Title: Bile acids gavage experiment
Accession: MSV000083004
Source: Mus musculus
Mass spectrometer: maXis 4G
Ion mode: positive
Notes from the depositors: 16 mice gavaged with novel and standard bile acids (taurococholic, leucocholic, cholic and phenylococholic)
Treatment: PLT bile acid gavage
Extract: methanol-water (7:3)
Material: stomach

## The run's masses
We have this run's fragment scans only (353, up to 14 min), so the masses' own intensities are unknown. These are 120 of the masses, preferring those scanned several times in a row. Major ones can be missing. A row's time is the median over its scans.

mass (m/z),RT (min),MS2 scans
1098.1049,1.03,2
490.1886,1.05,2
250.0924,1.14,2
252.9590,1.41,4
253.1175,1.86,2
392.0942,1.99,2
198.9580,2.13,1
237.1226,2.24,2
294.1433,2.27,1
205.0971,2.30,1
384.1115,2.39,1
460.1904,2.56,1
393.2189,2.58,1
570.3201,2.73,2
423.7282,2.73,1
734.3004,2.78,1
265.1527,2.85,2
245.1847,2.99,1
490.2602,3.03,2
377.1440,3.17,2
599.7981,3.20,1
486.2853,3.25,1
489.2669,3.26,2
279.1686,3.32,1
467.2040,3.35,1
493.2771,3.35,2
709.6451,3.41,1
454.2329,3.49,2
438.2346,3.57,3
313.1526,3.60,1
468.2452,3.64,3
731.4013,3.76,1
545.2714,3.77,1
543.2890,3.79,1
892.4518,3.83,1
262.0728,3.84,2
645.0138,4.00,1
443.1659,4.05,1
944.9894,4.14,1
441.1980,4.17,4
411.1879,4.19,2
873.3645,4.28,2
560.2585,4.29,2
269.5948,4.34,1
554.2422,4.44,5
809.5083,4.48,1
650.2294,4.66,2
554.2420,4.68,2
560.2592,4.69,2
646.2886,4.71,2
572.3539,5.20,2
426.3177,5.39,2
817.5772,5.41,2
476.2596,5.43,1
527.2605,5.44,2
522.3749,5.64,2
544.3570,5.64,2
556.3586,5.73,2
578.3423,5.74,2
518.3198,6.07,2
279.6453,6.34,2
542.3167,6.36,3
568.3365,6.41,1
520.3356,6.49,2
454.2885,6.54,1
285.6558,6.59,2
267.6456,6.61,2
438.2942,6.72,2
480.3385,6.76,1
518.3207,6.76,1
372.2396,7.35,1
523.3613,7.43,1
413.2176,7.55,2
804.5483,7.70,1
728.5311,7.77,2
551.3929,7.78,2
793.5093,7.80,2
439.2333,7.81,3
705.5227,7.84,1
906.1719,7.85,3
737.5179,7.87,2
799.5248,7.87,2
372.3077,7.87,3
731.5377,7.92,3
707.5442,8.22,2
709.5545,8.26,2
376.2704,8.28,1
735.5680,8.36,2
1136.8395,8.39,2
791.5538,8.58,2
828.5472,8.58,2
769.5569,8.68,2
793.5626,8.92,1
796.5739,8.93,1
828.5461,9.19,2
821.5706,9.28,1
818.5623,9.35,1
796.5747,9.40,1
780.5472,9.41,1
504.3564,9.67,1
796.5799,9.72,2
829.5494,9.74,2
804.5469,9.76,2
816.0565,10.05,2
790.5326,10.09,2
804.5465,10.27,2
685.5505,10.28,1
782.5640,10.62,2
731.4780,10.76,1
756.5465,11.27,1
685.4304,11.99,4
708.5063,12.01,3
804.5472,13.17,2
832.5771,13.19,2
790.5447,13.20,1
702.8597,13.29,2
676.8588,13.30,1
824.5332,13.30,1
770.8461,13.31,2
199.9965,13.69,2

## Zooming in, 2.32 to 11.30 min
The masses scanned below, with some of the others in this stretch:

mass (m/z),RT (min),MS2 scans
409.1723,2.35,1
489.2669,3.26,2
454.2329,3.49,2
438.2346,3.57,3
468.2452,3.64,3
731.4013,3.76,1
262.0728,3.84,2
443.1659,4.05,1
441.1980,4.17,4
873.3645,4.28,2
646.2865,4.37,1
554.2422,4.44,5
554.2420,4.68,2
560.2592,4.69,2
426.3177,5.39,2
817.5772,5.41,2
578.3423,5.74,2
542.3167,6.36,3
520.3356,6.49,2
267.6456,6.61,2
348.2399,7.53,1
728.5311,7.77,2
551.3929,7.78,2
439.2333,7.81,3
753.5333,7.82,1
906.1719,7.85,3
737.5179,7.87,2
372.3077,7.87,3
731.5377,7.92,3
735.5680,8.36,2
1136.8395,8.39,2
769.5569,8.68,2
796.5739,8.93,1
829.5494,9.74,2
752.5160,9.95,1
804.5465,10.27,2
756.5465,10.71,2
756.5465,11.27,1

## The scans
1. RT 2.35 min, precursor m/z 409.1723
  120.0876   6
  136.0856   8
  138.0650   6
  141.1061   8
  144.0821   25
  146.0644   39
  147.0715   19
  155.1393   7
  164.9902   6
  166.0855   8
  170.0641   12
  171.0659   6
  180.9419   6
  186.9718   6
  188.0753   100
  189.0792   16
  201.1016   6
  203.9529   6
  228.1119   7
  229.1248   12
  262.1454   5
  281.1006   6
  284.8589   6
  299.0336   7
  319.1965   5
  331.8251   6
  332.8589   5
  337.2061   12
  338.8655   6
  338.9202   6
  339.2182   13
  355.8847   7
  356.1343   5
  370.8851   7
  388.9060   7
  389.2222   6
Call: Likely formula C23H24N2O5 ([M+H]+, ion C23H25N2O5+). Much of the strong signal is not assigned to this ion.

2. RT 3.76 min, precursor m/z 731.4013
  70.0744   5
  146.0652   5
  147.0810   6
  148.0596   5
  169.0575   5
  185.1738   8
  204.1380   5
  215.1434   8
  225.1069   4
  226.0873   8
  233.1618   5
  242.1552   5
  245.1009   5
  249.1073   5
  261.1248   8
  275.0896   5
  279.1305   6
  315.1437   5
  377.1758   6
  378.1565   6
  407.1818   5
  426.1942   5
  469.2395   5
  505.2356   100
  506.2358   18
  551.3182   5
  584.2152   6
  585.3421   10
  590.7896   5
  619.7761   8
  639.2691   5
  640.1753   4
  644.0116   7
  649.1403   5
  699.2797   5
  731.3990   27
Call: Likely formula C35H54N8O9 ([M+H]+, ion C35H55N8O9+). Likely class: Polypeptides. A better scan would help confirm this.
Annotated peaks: 505.2356 C18H33N8O9+; 261.1248 C14H17N2O3+; 242.1552 C16H20NO+; 233.1618 C9H21N4O3+; 226.0873 C14H12NO2+; 215.1434 C15H19O+; 204.1380 C13H18NO+; 147.0810 C10H11O+

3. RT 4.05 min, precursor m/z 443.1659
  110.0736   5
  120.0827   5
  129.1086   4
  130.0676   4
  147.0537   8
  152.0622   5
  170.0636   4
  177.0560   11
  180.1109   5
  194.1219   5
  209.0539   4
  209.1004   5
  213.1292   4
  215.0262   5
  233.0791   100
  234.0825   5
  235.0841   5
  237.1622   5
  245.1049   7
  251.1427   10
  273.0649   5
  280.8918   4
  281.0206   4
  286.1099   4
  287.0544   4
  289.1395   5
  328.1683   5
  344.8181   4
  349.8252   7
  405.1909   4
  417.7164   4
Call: [2M+Na]+ of C11H14O4; best candidate, uncertain: 2-(2-Hydroxyethoxy)ethyl benzoate, O=C(OCCOCCO)c1ccccc1. Likely class: Benzene and substituted derivatives. This ion alone may not settle the call.
Annotated peaks: 289.1395 C15H22NaO4+; 233.0791 C11H14NaO4+; 213.1292 C15H17O+; 177.0560 C10H9O3+

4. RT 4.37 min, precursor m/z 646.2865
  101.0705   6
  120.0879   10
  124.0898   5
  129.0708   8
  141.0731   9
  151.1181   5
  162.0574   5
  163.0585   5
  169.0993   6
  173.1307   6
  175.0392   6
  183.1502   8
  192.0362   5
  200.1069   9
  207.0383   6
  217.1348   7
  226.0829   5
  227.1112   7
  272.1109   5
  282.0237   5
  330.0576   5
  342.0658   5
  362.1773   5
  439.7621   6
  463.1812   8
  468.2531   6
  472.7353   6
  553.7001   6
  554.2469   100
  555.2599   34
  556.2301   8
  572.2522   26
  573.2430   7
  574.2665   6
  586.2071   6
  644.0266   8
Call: Small ions: 129.0708 C10H9+, 101.0705 C4H9N2O+.

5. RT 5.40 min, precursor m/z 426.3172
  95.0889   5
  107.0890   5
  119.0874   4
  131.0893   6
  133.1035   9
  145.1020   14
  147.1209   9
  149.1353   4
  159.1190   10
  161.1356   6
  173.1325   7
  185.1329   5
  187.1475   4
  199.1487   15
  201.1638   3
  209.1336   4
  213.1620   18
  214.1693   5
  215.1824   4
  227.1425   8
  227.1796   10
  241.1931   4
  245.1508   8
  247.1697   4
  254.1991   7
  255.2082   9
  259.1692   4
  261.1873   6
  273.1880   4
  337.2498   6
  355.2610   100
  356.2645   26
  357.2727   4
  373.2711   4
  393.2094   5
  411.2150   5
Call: [M+NH4]+ of C24H40O5; probably cholic acid, CC(CCC(=O)O)C1CCC2C3C(O)CC4CC(O)CCC4(C)C3CC(O)C12C or a near isomer. A better scan would help confirm this.
Annotated peaks: 355.2610 C24H35O2+; 227.1796 C17H23+; 227.1425 C16H19O+; 209.1336 C16H17+; 199.1487 C15H19+; 185.1329 C14H17+; 173.1325 C13H17+; 145.1020 C11H13+
Candidates for C24H40O5 [M+NH4]+, with the chance of each: 25% cholic acid, CC(CCC(=O)O)C1CCC2C3C(O)CC4CC(O)CCC4(C)C3CC(O)C12C; 9% avicholic acid, CC(CCC(=O)O)C1C(O)CC2C3C(O)CC4CC(O)CCC4(C)C3CCC21C; 4% CC(C(=O)O)C(C)C1CCC2C3C(O)CC4CC(O)CCC4(C)C3CC(O)C12C; 3% 3alpha,12alpha,15alpha-Trihydroxy-5beta-cholan-24-oic Acid, CC(CCC(=O)O)C1CC(O)C2C3CCC4CC(O)CCC4(C)C3CC(O)C12C; 3% CC(CCC(=O)O)C1CCC2C3C(O)CC4CC(O)CCC4(C)C3C(O)CC12C; 56% something else

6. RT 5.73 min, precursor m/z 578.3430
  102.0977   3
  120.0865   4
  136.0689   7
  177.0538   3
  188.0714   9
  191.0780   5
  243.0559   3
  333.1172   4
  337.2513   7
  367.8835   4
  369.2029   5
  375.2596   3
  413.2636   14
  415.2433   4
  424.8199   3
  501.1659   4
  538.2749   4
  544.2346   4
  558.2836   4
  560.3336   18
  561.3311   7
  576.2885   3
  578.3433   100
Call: Tentatively Phe-CA, CC(CCC(=O)NC(Cc1ccccc1)C(=O)O)C1CCC2C3C(O)CC4CC(O)CCC4(C)C3CC(O)C12C or a related isomer (C33H49NO6, [M+Na]+).

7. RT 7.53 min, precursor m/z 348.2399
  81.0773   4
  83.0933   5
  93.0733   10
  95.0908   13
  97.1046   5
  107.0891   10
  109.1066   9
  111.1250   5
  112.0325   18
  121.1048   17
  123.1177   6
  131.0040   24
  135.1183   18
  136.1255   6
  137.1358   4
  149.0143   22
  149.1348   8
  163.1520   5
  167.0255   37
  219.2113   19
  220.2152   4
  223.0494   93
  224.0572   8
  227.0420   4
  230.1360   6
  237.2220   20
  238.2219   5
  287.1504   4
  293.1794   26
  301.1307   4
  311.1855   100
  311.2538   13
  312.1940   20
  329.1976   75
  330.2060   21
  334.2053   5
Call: Small ions: 135.1183 C10H15+, 123.1177 C9H15+.

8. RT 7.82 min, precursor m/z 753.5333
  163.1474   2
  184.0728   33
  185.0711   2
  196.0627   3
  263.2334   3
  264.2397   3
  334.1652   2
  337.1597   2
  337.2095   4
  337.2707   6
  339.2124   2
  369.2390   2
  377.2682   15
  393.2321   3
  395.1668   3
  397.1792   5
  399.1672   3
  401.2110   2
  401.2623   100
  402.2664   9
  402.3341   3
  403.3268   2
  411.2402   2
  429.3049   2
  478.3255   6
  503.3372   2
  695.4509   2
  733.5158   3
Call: Ion formula probably C38H78N2O10P+.
Annotated peaks: 337.2707 C16H37N2O5+; 184.0728 C5H15NO4P+

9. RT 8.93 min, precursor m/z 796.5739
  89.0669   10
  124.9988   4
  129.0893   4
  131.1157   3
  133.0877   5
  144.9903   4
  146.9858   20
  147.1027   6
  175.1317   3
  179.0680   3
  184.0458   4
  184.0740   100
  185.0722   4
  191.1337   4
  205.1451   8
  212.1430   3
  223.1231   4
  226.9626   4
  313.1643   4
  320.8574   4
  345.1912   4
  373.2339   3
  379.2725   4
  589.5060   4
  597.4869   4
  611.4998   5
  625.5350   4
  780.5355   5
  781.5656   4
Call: Ion formula probably C45H83NO8P+.
Annotated peaks: 625.5350 C38H74O4P+; 205.1451 C10H21O4+; 184.0740 C5H15NO4P+; 147.1027 C7H15O3+; 144.9903 CH6O6P+

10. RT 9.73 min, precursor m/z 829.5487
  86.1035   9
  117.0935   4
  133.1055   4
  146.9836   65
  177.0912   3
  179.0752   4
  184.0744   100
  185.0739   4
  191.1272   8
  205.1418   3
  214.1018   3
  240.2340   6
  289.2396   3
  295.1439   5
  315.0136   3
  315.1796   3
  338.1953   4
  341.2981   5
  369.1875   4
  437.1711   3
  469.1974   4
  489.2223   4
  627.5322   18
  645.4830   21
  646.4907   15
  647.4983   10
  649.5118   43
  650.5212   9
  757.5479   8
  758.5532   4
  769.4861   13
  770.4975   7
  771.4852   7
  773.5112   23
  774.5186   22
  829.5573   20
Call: Likely the lipid PC 40:9 (C48H78NO8P, [M+H]+). What was isolated is the M+1 isotope of that ion.

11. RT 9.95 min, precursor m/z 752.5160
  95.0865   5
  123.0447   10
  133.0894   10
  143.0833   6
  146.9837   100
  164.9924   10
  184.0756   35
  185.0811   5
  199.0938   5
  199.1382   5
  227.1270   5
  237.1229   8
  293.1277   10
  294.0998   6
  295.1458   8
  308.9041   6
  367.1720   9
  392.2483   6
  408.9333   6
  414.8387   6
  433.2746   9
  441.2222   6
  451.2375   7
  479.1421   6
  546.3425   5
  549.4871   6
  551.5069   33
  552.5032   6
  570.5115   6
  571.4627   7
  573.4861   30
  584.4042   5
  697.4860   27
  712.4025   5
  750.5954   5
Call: Ion formula probably C42H75NO8P+.
Annotated peaks: 697.4860 C39H70O8P+ loss of C3H5N; 584.4042 C32H59NO6P+; 573.4861 C37H65O4+; 570.5115 C34H68NO5+; 549.4871 C35H65O4+; 367.1720 C26H23O2+; 295.1458 C16H24O3P+; 227.1270 C12H19O4+; 184.0756 C12H10NO+; 146.9837 C4H4O4P+; 123.0447 C7H7O2+; 95.0865 C7H11+

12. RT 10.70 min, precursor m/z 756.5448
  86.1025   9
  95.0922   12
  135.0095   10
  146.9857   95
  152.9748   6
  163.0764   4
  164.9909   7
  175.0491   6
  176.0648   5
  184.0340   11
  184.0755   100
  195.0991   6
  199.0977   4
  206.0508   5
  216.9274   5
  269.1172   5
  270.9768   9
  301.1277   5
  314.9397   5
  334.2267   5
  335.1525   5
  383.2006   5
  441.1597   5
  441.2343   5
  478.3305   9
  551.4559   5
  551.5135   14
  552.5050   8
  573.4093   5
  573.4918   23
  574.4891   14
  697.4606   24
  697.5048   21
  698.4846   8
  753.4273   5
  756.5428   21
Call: Likely the lipid PC 34:3 (C42H78NO8P, [M+H]+). A better scan would help confirm this.
Annotated peaks: 697.5048 C39H72NO7P+•; 478.3305 C24H49NO6P+; 199.0977 C10H15O4+; 184.0755 C12H10NO+; 163.0764 C10H11O2+

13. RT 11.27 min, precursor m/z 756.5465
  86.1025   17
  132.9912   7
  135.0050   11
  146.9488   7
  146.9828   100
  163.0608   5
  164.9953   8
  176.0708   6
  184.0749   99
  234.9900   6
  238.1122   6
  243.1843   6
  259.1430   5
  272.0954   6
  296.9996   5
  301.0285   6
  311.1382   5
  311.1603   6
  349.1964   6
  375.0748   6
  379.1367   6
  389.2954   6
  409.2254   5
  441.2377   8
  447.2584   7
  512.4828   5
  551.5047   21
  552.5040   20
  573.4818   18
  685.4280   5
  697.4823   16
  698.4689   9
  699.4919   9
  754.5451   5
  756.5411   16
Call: Likely formula C42H78NO8P ([M+H]+, ion C42H79NO8P+). Likely class: Glycerophospholipids.
Annotated peaks: 699.4919 C39H72O8P+ loss of C3H7N; 697.4823 C39H70O8P+ loss of C3H9N; 551.5047 C35H67O4+; 512.4828 C35H62NO+; 349.1964 C27H25+; 311.1603 C13H28O6P+; 176.0708 C10H10NO2+; 164.9953 C4H6O5P+; 163.0608 C6H11O5+; 146.9488 C3O5P+

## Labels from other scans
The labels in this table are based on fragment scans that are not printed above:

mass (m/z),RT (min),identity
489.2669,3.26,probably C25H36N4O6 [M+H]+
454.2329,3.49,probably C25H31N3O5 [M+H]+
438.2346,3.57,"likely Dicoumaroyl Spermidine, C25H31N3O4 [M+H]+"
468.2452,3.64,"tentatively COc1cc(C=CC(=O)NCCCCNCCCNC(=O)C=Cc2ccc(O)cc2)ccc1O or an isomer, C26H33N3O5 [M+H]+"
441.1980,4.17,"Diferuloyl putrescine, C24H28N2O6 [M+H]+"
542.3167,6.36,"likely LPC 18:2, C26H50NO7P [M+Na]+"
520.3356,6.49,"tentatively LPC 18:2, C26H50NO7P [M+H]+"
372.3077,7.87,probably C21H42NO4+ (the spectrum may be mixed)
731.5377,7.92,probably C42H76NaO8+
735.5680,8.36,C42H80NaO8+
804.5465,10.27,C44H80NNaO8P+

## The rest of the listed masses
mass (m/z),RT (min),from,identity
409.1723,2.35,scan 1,probably C23H24N2O5 [M+H]+ (the spectrum may be mixed)
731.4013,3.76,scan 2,probably C35H54N8O9 [M+H]+
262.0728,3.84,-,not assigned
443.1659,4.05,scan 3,"tentatively 2-(2-Hydroxyethoxy)ethyl benzoate, C11H14O4 [2M+Na]+, usually a lab contaminant"
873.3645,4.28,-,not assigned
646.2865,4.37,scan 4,not assigned
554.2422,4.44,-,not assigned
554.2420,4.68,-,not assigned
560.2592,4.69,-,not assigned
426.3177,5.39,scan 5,"likely cholic acid or an isomer, C24H40O5 [M+NH4]+"
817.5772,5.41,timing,probably [2M+H]+ of the molecule that gives 426.3177 (likely cholic acid or an isomer)
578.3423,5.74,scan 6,"tentatively Phe-CA or an isomer, C33H49NO6 [M+Na]+"
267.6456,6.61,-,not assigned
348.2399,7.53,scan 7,not assigned
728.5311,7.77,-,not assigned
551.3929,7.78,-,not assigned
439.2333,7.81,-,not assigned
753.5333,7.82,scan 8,tentatively C38H78N2O10P+
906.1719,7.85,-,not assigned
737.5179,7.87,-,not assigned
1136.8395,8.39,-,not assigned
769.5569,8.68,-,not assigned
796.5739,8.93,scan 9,tentatively C45H83NO8P+
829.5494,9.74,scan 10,perhaps an isotope peak of C48H79NO8P+
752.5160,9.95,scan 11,tentatively C42H75NO8P+
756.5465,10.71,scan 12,"likely PC 34:3, C42H78NO8P [M+H]+"
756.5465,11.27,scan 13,probably C42H78NO8P [M+H]+

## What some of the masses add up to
- At 5.39 min, 2 masses probably come from one molecule, likely cholic acid or an isomer (C24H40O5): 426.3177 [M+NH4]+ and 817.5772 [2M+H]+.